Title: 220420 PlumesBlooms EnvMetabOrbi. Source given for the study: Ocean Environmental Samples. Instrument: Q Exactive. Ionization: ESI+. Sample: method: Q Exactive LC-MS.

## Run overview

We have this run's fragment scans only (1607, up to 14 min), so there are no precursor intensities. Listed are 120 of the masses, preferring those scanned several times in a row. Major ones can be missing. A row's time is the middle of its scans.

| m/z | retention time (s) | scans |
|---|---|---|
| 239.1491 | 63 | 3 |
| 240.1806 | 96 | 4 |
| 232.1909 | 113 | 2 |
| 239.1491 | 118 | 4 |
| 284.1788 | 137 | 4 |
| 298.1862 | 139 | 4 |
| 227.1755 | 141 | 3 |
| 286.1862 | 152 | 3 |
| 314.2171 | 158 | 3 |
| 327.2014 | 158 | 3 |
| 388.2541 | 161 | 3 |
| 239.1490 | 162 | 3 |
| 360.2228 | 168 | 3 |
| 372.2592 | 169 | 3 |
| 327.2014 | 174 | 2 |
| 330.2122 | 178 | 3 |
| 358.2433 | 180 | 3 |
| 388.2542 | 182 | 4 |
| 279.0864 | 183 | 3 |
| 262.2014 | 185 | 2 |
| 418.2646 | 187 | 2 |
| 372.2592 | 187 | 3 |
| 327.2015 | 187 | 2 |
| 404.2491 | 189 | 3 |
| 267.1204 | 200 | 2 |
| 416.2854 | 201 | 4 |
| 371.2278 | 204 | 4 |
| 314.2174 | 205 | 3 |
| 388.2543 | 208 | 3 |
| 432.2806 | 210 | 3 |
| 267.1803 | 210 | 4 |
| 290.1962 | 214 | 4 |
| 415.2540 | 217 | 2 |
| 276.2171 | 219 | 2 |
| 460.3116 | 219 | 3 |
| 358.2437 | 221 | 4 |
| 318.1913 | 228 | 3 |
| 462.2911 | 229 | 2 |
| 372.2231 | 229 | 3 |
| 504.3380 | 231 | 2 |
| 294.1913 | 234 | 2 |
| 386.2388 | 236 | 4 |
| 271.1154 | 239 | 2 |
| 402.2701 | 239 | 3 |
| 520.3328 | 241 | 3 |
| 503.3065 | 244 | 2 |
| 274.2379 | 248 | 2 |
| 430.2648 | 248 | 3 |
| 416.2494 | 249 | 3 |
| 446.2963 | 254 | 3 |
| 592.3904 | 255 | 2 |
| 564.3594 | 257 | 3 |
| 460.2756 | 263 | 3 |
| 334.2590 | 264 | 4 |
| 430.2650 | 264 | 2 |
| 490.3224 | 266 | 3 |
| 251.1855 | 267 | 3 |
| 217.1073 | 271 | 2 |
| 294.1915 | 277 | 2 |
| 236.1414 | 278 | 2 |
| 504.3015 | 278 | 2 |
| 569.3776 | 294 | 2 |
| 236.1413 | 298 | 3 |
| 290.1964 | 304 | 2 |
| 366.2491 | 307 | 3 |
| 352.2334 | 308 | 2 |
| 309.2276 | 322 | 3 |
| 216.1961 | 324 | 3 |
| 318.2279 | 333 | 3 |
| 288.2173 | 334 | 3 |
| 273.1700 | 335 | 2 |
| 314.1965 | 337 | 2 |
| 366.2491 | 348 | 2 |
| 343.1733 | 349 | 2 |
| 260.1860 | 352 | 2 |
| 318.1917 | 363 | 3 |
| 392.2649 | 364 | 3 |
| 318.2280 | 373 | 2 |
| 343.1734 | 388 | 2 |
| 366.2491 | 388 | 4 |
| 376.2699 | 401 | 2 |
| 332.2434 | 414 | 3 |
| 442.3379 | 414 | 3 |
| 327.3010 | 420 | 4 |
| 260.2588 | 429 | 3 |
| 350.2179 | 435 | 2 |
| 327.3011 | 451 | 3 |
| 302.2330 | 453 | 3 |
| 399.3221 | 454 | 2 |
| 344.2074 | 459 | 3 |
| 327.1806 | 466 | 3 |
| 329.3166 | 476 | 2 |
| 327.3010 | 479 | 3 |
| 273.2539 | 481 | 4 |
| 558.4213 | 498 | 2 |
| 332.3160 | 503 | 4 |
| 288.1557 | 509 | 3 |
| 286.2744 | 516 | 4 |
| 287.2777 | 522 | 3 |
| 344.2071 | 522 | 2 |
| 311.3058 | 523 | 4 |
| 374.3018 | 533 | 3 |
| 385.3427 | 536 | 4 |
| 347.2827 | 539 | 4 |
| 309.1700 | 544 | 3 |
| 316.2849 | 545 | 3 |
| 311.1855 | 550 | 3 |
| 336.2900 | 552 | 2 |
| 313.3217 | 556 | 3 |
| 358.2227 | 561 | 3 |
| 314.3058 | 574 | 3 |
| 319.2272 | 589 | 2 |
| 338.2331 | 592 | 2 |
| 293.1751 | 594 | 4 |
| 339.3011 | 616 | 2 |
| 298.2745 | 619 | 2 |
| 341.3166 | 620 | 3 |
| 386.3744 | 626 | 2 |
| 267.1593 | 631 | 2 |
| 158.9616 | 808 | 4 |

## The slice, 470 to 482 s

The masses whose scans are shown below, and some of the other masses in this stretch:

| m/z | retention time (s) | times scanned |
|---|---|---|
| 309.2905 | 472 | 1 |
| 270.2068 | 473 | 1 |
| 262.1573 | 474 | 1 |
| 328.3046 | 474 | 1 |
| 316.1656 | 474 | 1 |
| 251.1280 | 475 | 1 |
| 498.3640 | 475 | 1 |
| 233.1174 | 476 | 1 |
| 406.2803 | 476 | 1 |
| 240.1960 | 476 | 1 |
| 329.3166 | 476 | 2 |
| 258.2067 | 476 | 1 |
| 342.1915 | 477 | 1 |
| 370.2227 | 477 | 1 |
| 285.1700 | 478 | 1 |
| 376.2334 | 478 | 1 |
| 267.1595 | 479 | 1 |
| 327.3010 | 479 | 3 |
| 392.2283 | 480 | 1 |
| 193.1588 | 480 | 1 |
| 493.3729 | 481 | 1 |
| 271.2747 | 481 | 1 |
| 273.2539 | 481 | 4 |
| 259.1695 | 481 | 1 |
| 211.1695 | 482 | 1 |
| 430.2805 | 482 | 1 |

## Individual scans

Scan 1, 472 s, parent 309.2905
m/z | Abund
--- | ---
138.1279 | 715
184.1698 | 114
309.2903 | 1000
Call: Ion C19H37N2O+, likely [M+H]+ of C19H36N2O; structure open.
Candidates for C19H36N2O [M+H]+, with the chance of each: CCCCN1CC2CCCN3CCCC(C1CCCCO)C23: 13% | other: 87%
Peak assignments: m/z 138.1279 C9H16N+ (loss of C10H21NO) | m/z 184.1698 C11H22NO+ (loss of C8H15N) | m/z 309.2903 C19H37N2O+ precursor

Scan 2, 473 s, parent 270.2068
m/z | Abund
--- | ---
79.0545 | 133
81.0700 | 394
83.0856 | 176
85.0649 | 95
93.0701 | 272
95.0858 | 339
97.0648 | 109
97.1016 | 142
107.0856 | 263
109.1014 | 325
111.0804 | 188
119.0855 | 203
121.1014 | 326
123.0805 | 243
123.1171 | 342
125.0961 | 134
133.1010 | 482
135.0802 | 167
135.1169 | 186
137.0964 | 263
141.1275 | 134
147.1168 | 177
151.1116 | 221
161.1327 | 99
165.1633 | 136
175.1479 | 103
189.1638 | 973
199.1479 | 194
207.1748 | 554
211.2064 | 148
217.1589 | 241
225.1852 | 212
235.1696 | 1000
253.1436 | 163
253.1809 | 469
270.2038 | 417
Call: Ion C15H28NO3+, likely [M+NH4]+ of C15H24O3; structure open.
Peak assignments: m/z 79.0545 C6H7+ (loss of C9H21NO3) | m/z 81.0700 C6H9+ (loss of C9H19NO3) | m/z 83.0856 C6H11+ (loss of C9H17NO3) | m/z 85.0649 C5H9O+ (loss of C10H19NO2) | m/z 93.0701 C7H9+ (loss of C8H19NO3) | m/z 95.0858 C7H11+ (loss of C8H17NO3) | m/z 97.0648 C6H9O+ (loss of C9H19NO2) | m/z 97.1016 C7H13+ (loss of C8H15NO3) | m/z 107.0856 C8H11+ (loss of C7H17NO3) | m/z 109.1014 C8H13+ (loss of C7H15NO3) | m/z 111.0804 C7H11O+ (loss of C8H17NO2) | m/z 119.0855 C9H11+ | m/z 121.1014 C9H13+ (loss of C6H15NO3) | m/z 123.0805 C8H11O+ (loss of C7H17NO2) | m/z 123.1171 C9H15+ (loss of C6H13NO3) | m/z 125.0961 C8H13O+ (loss of C7H15NO2) | m/z 133.1010 C10H13+ | m/z 135.0802 C9H11O+ | m/z 135.1169 C10H15+ (loss of C5H13NO3) | m/z 137.0964 C9H13O+ (loss of C6H15NO2) | m/z 141.1275 C9H17O+ (loss of C6H11NO2) | m/z 147.1168 C11H15+ | m/z 151.1116 C10H15O+ (loss of C5H13NO2) | m/z 161.1327 C12H17+ | m/z 165.1633 C12H21+ (loss of C3H7NO3) | m/z 175.1479 C13H19+ | m/z 189.1638 C14H21+ | m/z 199.1479 C15H19+ | m/z 207.1748 C14H23O+ (loss of CH5NO2) | m/z 211.2064 C14H27O+ (loss of CHNO2) | m/z 217.1589 C15H21O+ (loss of 2 H2O + NH3) | m/z 225.1852 C14H25O2+ (loss of CH3NO) | m/z 235.1696 C15H23O2+ (loss of H2O + NH3) | m/z 253.1809 C15H25O3+ (loss of NH3) | m/z 270.2038 C15H28NO3+ precursor

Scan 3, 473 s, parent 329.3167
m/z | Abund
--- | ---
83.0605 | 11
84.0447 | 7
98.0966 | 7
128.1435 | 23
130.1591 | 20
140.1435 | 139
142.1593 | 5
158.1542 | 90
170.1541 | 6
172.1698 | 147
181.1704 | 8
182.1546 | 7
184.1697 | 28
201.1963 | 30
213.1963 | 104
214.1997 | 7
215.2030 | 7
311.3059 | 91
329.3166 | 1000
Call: Ion C19H41N2O2+, likely [M+H]+ of C19H40N2O2; structure open. Likely class: Carboxylic acids and derivatives.
Candidates for C19H40N2O2 [M+H]+, with the chance of each: CCCCCCCCNC(=O)CCNCCC(O)CCCCC (in silico): 11% | other: 89%
Peak assignments: m/z 83.0605 C4H7N2+ | m/z 84.0447 C4H6NO+ | m/z 98.0966 C6H12N+ | m/z 128.1435 C8H18N+ | m/z 130.1591 C8H20N+ (loss of C11H21NO2) | m/z 140.1435 C9H18N+ (loss of C10H23NO2) | m/z 158.1542 C9H20NO+ (loss of C10H21NO) | m/z 170.1541 C10H20NO+ (loss of C9H21NO) | m/z 172.1698 C10H22NO+ (loss of C9H19NO) | m/z 184.1697 C11H22NO+ (loss of C8H19NO) | m/z 201.1963 C11H25N2O+ (loss of C8H16O) | m/z 213.1963 C12H25N2O+ (loss of C7H16O) | m/z 311.3059 C19H39N2O+ (loss of H2O) | m/z 329.3166 C19H41N2O2+ precursor

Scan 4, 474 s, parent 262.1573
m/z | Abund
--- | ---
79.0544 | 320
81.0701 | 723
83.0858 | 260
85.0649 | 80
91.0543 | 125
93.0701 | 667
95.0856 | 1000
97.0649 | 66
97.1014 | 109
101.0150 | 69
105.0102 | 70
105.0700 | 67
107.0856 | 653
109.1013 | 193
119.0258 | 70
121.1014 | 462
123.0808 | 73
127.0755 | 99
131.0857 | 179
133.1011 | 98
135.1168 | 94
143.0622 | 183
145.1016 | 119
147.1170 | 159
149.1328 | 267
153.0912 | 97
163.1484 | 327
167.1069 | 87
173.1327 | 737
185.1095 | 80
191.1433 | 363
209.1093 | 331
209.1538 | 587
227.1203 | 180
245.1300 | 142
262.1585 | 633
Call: Neutral losses: NH3 to 245.1300, H2O + NH3 to 227.1203. Fragments with one fitting formula: 173.1327 C13H17+, 149.1328 C11H17+, 147.1170 C11H15+, 145.1016 C11H13+, 135.1168 C10H15+, 133.1011 C10H13+, 131.0857 C10H11+, 127.0755 C7H11O2+, 123.0808 C8H11O+, 121.1014 C9H13+, 109.1013 C8H13+, 107.0856 C8H11+, 105.0700 C8H9+, 97.1014 C7H13+, 97.0649 C6H9O+, 95.0856 C7H11+, 93.0701 C7H9+, 91.0543 C7H7+, 85.0649 C5H9O+, 83.0858 C6H11+, 81.0701 C6H9+, 79.0544 C6H7+. No confident formula. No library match.

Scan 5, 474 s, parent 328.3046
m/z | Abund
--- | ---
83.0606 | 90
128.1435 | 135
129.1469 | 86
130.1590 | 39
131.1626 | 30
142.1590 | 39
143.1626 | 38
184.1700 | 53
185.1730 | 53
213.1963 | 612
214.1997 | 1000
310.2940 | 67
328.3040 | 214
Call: The ion is C19H39N2O2+. What was isolated is the M+1 isotope of that ion.

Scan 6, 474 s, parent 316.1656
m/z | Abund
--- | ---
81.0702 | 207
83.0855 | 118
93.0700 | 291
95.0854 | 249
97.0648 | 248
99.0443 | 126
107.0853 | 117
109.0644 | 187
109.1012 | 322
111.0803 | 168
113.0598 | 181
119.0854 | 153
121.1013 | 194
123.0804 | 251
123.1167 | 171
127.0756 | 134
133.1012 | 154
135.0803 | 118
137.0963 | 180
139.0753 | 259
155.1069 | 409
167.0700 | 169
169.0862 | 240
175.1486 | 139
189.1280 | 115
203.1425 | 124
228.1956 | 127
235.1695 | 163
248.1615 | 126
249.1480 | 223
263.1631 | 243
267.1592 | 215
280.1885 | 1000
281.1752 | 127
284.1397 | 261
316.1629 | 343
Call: Neutral losses: CH4O to 284.1397, HCl to 280.1885. Fragments with one fitting formula: 155.1069 C9H15O2+, 137.0963 C9H13O+, 135.0803 C9H11O+, 133.1012 C10H13+, 127.0756 C7H11O2+, 123.1167 C9H15+, 123.0804 C8H11O+, 121.1013 C9H13+, 119.0854 C9H11+, 113.0598 C6H9O2+, 111.0803 C7H11O+, 109.1012 C8H13+, 107.0853 C8H11+, 99.0443 C5H7O2+, 97.0648 C6H9O+, 95.0854 C7H11+, 93.0700 C7H9+, 83.0855 C6H11+, 81.0702 C6H9+. No confident formula. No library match.

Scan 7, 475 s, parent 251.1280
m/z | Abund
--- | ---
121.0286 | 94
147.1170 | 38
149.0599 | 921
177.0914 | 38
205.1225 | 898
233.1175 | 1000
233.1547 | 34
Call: Ion C14H19O4+, likely [M+H]+ of C14H18O4; structure open.
Candidates for C14H18O4 [M+H]+, with the chance of each: 5-(4-ethoxyphenyl)-3-methyl-5-oxopentanoic acid, CCOc1ccc(C(=O)CC(C)CC(=O)O)cc1: 22% | 6-(4-ethoxyphenyl)-6-oxohexanoic acid, CCOc1ccc(C(=O)CCCCC(=O)O)cc1: 17% | other: 61%
Peak assignments: m/z 121.0286 C7H5O2+ (loss of C7H14O2) | m/z 149.0599 C9H9O2+ (loss of C5H10O2) | m/z 205.1225 C13H17O2+ (loss of CH2O2) | m/z 233.1175 C14H17O3+ (loss of H2O)

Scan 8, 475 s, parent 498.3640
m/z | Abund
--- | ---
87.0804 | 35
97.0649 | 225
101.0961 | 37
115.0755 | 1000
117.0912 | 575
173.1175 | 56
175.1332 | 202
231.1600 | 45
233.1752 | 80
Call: Ion C24H52NO9+, likely [M+NH4]+ of C24H48O9; structure open.
Peak assignments: m/z 97.0649 C6H9O+ | m/z 115.0755 C6H11O2+ | m/z 117.0912 C6H13O2+ | m/z 173.1175 C9H17O3+ | m/z 175.1332 C9H19O3+ | m/z 231.1600 C12H23O4+ | m/z 233.1752 C12H25O4+

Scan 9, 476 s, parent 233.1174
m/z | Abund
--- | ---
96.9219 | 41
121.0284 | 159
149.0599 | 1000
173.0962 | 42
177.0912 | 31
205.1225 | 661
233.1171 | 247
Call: Elutes with scan 7, and together they fit one molecule, C14H18O4, as [M+H]+ there and [M+H-H2O]+ here. That would make the ion C14H17O3+.
Peak assignments: m/z 121.0284 C7H5O2+ (loss of C7H12O) | m/z 149.0599 C9H9O2+ (loss of C5H8O) | m/z 173.0962 C12H13O+ (loss of C2H4O2) | m/z 205.1225 C13H17O2+ (loss of CO) | m/z 233.1171 C14H17O3+ precursor

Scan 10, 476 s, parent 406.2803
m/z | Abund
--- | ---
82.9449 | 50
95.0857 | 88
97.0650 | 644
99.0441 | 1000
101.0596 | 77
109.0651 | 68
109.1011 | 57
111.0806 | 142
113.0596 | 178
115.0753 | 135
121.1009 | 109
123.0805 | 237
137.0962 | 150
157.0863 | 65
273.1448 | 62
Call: Tentative composition C20H40NO7+.
Peak assignments: m/z 95.0857 C7H11+ | m/z 97.0650 C6H9O+ | m/z 99.0441 C5H7O2+ | m/z 101.0596 C5H9O2+ | m/z 109.0651 C7H9O+ | m/z 109.1011 C8H13+ | m/z 111.0806 C7H11O+ | m/z 113.0596 C6H9O2+ | m/z 115.0753 C6H11O2+ | m/z 121.1009 C9H13+ | m/z 123.0805 C8H11O+ | m/z 137.0962 C9H13O+ | m/z 157.0863 C8H13O3+

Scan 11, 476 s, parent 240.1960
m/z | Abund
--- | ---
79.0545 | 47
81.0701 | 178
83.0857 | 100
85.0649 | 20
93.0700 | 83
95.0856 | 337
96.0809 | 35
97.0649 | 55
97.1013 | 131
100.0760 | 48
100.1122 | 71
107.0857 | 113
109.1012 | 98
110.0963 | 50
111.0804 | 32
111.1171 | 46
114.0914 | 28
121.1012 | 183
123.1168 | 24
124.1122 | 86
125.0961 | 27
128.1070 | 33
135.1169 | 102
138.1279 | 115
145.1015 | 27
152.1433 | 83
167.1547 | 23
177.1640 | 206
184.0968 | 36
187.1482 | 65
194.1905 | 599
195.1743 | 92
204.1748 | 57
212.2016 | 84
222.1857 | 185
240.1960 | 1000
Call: The ion is C14H26NO2+.
Peak assignments: m/z 79.0545 C6H7+ (loss of C8H19NO2) | m/z 81.0701 C6H9+ (loss of C8H17NO2) | m/z 83.0857 C6H11+ (loss of C8H15NO2) | m/z 93.0700 C7H9+ (loss of C7H17NO2) | m/z 95.0856 C7H11+ (loss of C7H15NO2) | m/z 96.0809 C6H10N+ (loss of C8H16O2) | m/z 97.0649 C6H9O+ (loss of C8H17NO) | m/z 97.1013 C7H13+ (loss of C7H13NO2) | m/z 100.0760 C5H10NO+ (loss of C9H16O) | m/z 100.1122 C6H14N+ (loss of C8H12O2) | m/z 107.0857 C8H11+ (loss of C6H15NO2) | m/z 109.1012 C8H13+ (loss of C6H13NO2) | m/z 110.0963 C7H12N+ (loss of C7H14O2) | m/z 111.0804 C7H11O+ (loss of C7H15NO) | m/z 111.1171 C8H15+ (loss of C6H11NO2) | m/z 114.0914 C6H12NO+ (loss of C8H14O) | m/z 121.1012 C9H13+ (loss of C5H13NO2) | m/z 123.1168 C9H15+ (loss of C5H11NO2) | m/z 124.1122 C8H14N+ (loss of C6H12O2) | m/z 125.0961 C8H13O+ (loss of C6H13NO) | m/z 128.1070 C7H14NO+ (loss of C7H12O) | m/z 135.1169 C10H15+ (loss of C4H11NO2) | m/z 138.1279 C9H16N+ (loss of C5H10O2) | m/z 145.1015 C11H13+ | m/z 152.1433 C10H18N+ (loss of C4H8O2) | m/z 177.1640 C13H21+ (loss of CH5NO2) | m/z 187.1482 C14H19+ (loss of 2 H2O + NH3) | m/z 194.1905 C13H24N+ (loss of CH2O2) | m/z 195.1743 C13H23O+ (loss of CH3NO) | m/z 204.1748 C14H22N+ (loss of 2 H2O) | m/z 212.2016 C13H26NO+ (loss of CO) | m/z 222.1857 C14H24NO+ (loss of H2O) | m/z 240.1960 C14H26NO2+ precursor

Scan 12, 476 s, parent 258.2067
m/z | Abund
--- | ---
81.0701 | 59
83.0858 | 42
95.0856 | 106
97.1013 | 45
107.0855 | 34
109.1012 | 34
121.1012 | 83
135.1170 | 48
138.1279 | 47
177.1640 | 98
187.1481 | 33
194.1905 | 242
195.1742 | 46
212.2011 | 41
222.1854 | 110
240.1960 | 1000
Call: Ion C14H28NO3+, likely [M+H]+ of C14H27NO3; structure open. Likely class: Fatty Acyls.
Candidates for C14H27NO3 [M+H]+, with the chance of each: 14-amino-14-oxotetradecanoic acid, NC(=O)CCCCCCCCCCCCC(=O)O (in silico): 12% | 14-amino-7-oxotetradecanoic acid, NCCCCCCCC(=O)CCCCCC(=O)O: 6% | other: 82%
Peak assignments: m/z 81.0701 C6H9+ (loss of C8H19NO3) | m/z 83.0858 C6H11+ (loss of C8H17NO3) | m/z 95.0856 C7H11+ (loss of C7H17NO3) | m/z 97.1013 C7H13+ (loss of C7H15NO3) | m/z 121.1012 C9H13+ | m/z 135.1170 C10H15+ | m/z 138.1279 C9H16N+ (loss of C5H12O3) | m/z 177.1640 C13H21+ | m/z 194.1905 C13H24N+ (loss of CH2O2 + H2O) | m/z 195.1742 C13H23O+ (loss of CH5NO2) | m/z 212.2011 C13H26NO+ (loss of CH2O2) | m/z 222.1854 C14H24NO+ (loss of 2 H2O) | m/z 240.1960 C14H26NO2+ (loss of H2O)

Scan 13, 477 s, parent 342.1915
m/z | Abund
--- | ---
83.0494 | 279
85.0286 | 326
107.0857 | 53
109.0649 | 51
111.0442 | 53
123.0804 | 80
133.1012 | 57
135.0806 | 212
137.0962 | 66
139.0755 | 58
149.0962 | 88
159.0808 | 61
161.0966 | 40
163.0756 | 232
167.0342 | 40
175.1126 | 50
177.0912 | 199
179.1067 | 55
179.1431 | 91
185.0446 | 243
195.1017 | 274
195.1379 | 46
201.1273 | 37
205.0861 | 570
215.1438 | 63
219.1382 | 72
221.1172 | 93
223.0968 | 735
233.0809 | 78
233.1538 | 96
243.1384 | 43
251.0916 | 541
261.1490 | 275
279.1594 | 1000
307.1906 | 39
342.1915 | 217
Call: Ion C17H28NO6+, likely [M+NH4]+ of C17H24O6; structure open.
Peak assignments: m/z 83.0494 C5H7O+ | m/z 85.0286 C4H5O2+ | m/z 107.0857 C8H11+ | m/z 109.0649 C7H9O+ | m/z 111.0442 C6H7O2+ | m/z 123.0804 C8H11O+ | m/z 133.1012 C10H13+ | m/z 135.0806 C9H11O+ | m/z 137.0962 C9H13O+ | m/z 139.0755 C8H11O2+ | m/z 149.0962 C10H13O+ (loss of C7H15NO5) | m/z 159.0808 C11H11O+ | m/z 163.0756 C10H11O2+ (loss of C7H17NO4) | m/z 175.1126 C12H15O+ (loss of C5H13NO5) | m/z 177.0912 C11H13O2+ (loss of C6H15NO4) | m/z 179.1067 C11H15O2+ (loss of C6H13NO4) | m/z 179.1431 C12H19O+ (loss of C5H9NO5) | m/z 185.0446 C8H9O5+ (loss of C9H19NO) | m/z 195.1017 C11H15O3+ (loss of C6H13NO3) | m/z 195.1379 C12H19O2+ (loss of C5H9NO4) | m/z 215.1438 C15H19O+ | m/z 219.1382 C14H19O2+ (loss of C3H9NO4) | m/z 221.1172 C13H17O3+ (loss of C4H11NO3) | m/z 223.0968 C12H15O4+ (loss of C5H13NO2) | m/z 233.1538 C15H21O2+ (loss of C2H7NO4) | m/z 243.1384 C16H19O2+ | m/z 261.1490 C16H21O3+ | m/z 279.1594 C16H23O4+ (loss of CH5NO2) | m/z 342.1915 C17H28NO6+ precursor

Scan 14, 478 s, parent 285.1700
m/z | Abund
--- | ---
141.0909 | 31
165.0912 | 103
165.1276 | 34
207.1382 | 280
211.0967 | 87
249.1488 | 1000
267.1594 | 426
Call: Ion C15H25O5+, likely [M+H]+ of C15H24O5; structure open.
Candidates for C15H24O5 [M+H]+, with the chance of each: Dihydroartemisinin, CC1CCC2C(C)C(O)OC3OC4(C)CCC1C32OO4: 15% | CC(C)(C)C1(O)CC2OCCC23COC2OCC(O)C231: 3% | other: 82%
Peak assignments: m/z 165.0912 C10H13O2+ (loss of C5H12O3) | m/z 207.1382 C13H19O2+ (loss of C2H6O3) | m/z 211.0967 C11H15O4+ (loss of C4H10O) | m/z 249.1488 C15H21O3+ (loss of 2 H2O) | m/z 267.1594 C15H23O4+ (loss of H2O)

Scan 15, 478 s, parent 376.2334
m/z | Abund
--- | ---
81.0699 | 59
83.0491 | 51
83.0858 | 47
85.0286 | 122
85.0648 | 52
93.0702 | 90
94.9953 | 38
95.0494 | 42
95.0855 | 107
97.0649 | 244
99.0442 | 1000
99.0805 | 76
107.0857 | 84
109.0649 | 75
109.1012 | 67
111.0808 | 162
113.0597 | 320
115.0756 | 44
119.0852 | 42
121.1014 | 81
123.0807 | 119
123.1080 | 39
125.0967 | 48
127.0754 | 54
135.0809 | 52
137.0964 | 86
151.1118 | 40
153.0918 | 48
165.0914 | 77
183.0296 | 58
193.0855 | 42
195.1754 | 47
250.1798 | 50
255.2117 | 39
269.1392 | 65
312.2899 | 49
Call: Tentative composition C18H34NO7+.
Peak assignments: m/z 81.0699 C6H9+ | m/z 83.0491 C5H7O+ | m/z 83.0858 C6H11+ | m/z 85.0286 C4H5O2+ | m/z 85.0648 C5H9O+ | m/z 93.0702 C7H9+ | m/z 95.0494 C6H7O+ | m/z 95.0855 C7H11+ | m/z 97.0649 C6H9O+ | m/z 99.0442 C5H7O2+ | m/z 99.0805 C6H11O+ | m/z 107.0857 C8H11+ | m/z 109.0649 C7H9O+ | m/z 109.1012 C8H13+ | m/z 111.0808 C7H11O+ | m/z 113.0597 C6H9O2+ | m/z 115.0756 C6H11O2+ | m/z 119.0852 C9H11+ | m/z 121.1014 C9H13+ | m/z 123.0807 C8H11O+ | m/z 125.0967 C8H13O+ | m/z 127.0754 C7H11O2+ | m/z 135.0809 C9H11O+ | m/z 137.0964 C9H13O+ | m/z 153.0918 C9H13O2+ | m/z 165.0914 C10H13O2+ | m/z 183.0296 C8H7O5+ | m/z 193.0855 C11H13O3+ | m/z 195.1754 C13H23O+ (loss of C5H11NO6) | m/z 250.1798 C15H24NO2+

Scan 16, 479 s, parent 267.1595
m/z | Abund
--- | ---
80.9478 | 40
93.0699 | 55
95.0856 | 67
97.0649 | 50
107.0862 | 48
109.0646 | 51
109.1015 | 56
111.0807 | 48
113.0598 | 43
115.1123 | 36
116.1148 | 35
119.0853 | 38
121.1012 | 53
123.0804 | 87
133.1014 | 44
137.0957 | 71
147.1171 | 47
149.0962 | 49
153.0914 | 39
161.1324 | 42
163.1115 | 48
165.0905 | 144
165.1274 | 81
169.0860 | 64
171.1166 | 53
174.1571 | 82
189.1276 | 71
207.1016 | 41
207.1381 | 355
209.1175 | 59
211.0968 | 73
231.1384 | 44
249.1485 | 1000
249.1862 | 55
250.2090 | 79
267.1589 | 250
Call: Elutes with scan 14, and the two masses fit one molecule, C15H24O5, as [M+H]+ there and [M+H-H2O]+ here. The ion is then C15H23O4+.
Peak assignments: m/z 93.0699 C7H9+ (loss of C8H14O4) | m/z 95.0856 C7H11+ (loss of C8H12O4) | m/z 97.0649 C6H9O+ (loss of C9H14O3) | m/z 107.0862 C8H11+ (loss of C7H12O4) | m/z 109.0646 C7H9O+ (loss of C8H14O3) | m/z 109.1015 C8H13+ (loss of C7H10O4) | m/z 111.0807 C7H11O+ (loss of C8H12O3) | m/z 113.0598 C6H9O2+ (loss of C9H14O2) | m/z 121.1012 C9H13+ (loss of C6H10O4) | m/z 123.0804 C8H11O+ (loss of C7H12O3) | m/z 133.1014 C10H13+ (loss of C5H10O4) | m/z 137.0957 C9H13O+ (loss of C6H10O3) | m/z 147.1171 C11H15+ (loss of C4H8O4) | m/z 149.0962 C10H13O+ (loss of C5H10O3) | m/z 161.1324 C12H17+ (loss of C3H6O4) | m/z 163.1115 C11H15O+ (loss of C4H8O3) | m/z 165.0905 C10H13O2+ (loss of C5H10O2) | m/z 165.1274 C11H17O+ (loss of C4H6O3) | m/z 169.0860 C9H13O3+ (loss of C6H10O) | m/z 171.1166 C13H15+ | m/z 189.1276 C13H17O+ (loss of C2H6O3) | m/z 207.1016 C12H15O3+ (loss of C3H8O) | m/z 207.1381 C13H19O2+ (loss of C2H4O2) | m/z 209.1175 C12H17O3+ (loss of C3H6O) | m/z 211.0968 C11H15O4+ (loss of C4H8) | m/z 231.1384 C15H19O2+ (loss of 2 H2O) | m/z 249.1485 C15H21O3+ (loss of H2O) | m/z 267.1589 C15H23O4+ precursor

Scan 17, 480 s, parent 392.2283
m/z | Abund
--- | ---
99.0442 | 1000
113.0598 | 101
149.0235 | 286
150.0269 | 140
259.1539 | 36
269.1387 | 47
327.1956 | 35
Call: Tentative composition C18H34NO8+. This spectrum alone may not be enough to confirm it.
Candidates for C18H30O8 [M+NH4]+, with the chance of each: C=C(C)C(=O)OCCOCCOCCOCCOCCOC(=O)C(=C)C: 30% | other: 70%
Peak assignments: m/z 99.0442 C5H7O2+ | m/z 113.0598 C6H9O2+ | m/z 149.0235 C8H5O3+

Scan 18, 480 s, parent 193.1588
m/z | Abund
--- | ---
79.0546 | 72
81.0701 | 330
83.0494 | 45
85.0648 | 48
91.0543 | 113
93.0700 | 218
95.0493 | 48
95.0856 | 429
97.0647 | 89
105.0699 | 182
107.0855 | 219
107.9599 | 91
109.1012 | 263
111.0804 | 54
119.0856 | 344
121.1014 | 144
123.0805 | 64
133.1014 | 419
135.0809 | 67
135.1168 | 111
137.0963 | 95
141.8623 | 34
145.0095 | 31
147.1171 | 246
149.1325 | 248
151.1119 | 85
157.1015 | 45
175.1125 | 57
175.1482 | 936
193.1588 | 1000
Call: The ion is C13H21O+.
Peak assignments: m/z 79.0546 C6H7+ (loss of C7H14O) | m/z 81.0701 C6H9+ (loss of C7H12O) | m/z 83.0494 C5H7O+ (loss of C8H14) | m/z 85.0648 C5H9O+ (loss of C8H12) | m/z 91.0543 C7H7+ (loss of C6H14O) | m/z 93.0700 C7H9+ (loss of C6H12O) | m/z 95.0493 C6H7O+ (loss of C7H14) | m/z 95.0856 C7H11+ (loss of C6H10O) | m/z 97.0647 C6H9O+ (loss of C7H12) | m/z 105.0699 C8H9+ (loss of C5H12O) | m/z 107.0855 C8H11+ (loss of C5H10O) | m/z 109.1012 C8H13+ (loss of C5H8O) | m/z 111.0804 C7H11O+ (loss of C6H10) | m/z 119.0856 C9H11+ (loss of C4H10O) | m/z 121.1014 C9H13+ (loss of C4H8O) | m/z 123.0805 C8H11O+ (loss of C5H10) | m/z 133.1014 C10H13+ (loss of C3H8O) | m/z 135.0809 C9H11O+ (loss of C4H10) | m/z 135.1168 C10H15+ (loss of C3H6O) | m/z 137.0963 C9H13O+ (loss of C4H8) | m/z 147.1171 C11H15+ (loss of C2H6O) | m/z 149.1325 C11H17+ (loss of C2H4O) | m/z 151.1119 C10H15O+ (loss of C3H6) | m/z 175.1482 C13H19+ (loss of H2O) | m/z 193.1588 C13H21O+ precursor

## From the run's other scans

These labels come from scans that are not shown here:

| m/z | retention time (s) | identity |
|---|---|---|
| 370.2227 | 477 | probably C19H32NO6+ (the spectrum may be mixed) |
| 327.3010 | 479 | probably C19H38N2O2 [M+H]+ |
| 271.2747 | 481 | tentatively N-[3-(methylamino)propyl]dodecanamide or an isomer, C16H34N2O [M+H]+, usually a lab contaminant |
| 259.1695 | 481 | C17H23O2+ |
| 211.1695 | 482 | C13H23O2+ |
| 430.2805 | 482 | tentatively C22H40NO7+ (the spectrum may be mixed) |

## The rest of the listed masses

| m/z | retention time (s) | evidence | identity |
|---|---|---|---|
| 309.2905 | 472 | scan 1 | probably C19H36N2O [M+H]+ |
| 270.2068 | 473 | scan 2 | probably C15H24O3 [M+NH4]+ |
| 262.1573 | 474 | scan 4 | no label |
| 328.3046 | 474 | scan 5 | perhaps an isotope peak of C19H39N2O2+ |
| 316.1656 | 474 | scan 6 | no label |
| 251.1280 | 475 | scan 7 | probably C14H18O4 [M+H]+ |
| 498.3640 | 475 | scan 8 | probably C24H48O9 [M+NH4]+ |
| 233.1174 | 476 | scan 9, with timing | probably [M+H-H2O]+ of the molecule that gives 251.1280 (C14H18O4) |
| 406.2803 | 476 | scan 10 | tentatively C20H40NO7+ |
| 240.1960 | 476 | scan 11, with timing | probably [M+H-H2O]+ of the molecule that gives 258.2067 (C14H27NO3) |
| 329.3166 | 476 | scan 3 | probably C19H40N2O2 [M+H]+ |
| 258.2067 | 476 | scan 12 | probably C14H27NO3 [M+H]+ |
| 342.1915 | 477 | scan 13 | probably C17H24O6 [M+NH4]+ |
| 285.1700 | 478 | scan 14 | probably C15H24O5 [M+H]+ |
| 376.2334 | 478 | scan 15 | tentatively C18H34NO7+ |
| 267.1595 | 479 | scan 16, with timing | probably [M+H-H2O]+ of the molecule that gives 285.1700 (C15H24O5) |
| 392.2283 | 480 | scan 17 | tentatively C18H34NO8+ |
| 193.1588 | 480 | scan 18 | C13H21O+ |
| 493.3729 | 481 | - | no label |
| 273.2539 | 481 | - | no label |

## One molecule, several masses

- At 475 s, 2 masses probably come from one molecule, C14H18O4: 251.1280 [M+H]+ and 233.1174 [M+H-H2O]+.
- At 476 s, 2 masses probably come from one molecule, C14H27NO3: 258.2067 [M+H]+ and 240.1960 [M+H-H2O]+.
- At 478 s, 2 masses probably come from one molecule, C15H24O5: 285.1700 [M+H]+ and 267.1595 [M+H-H2O]+.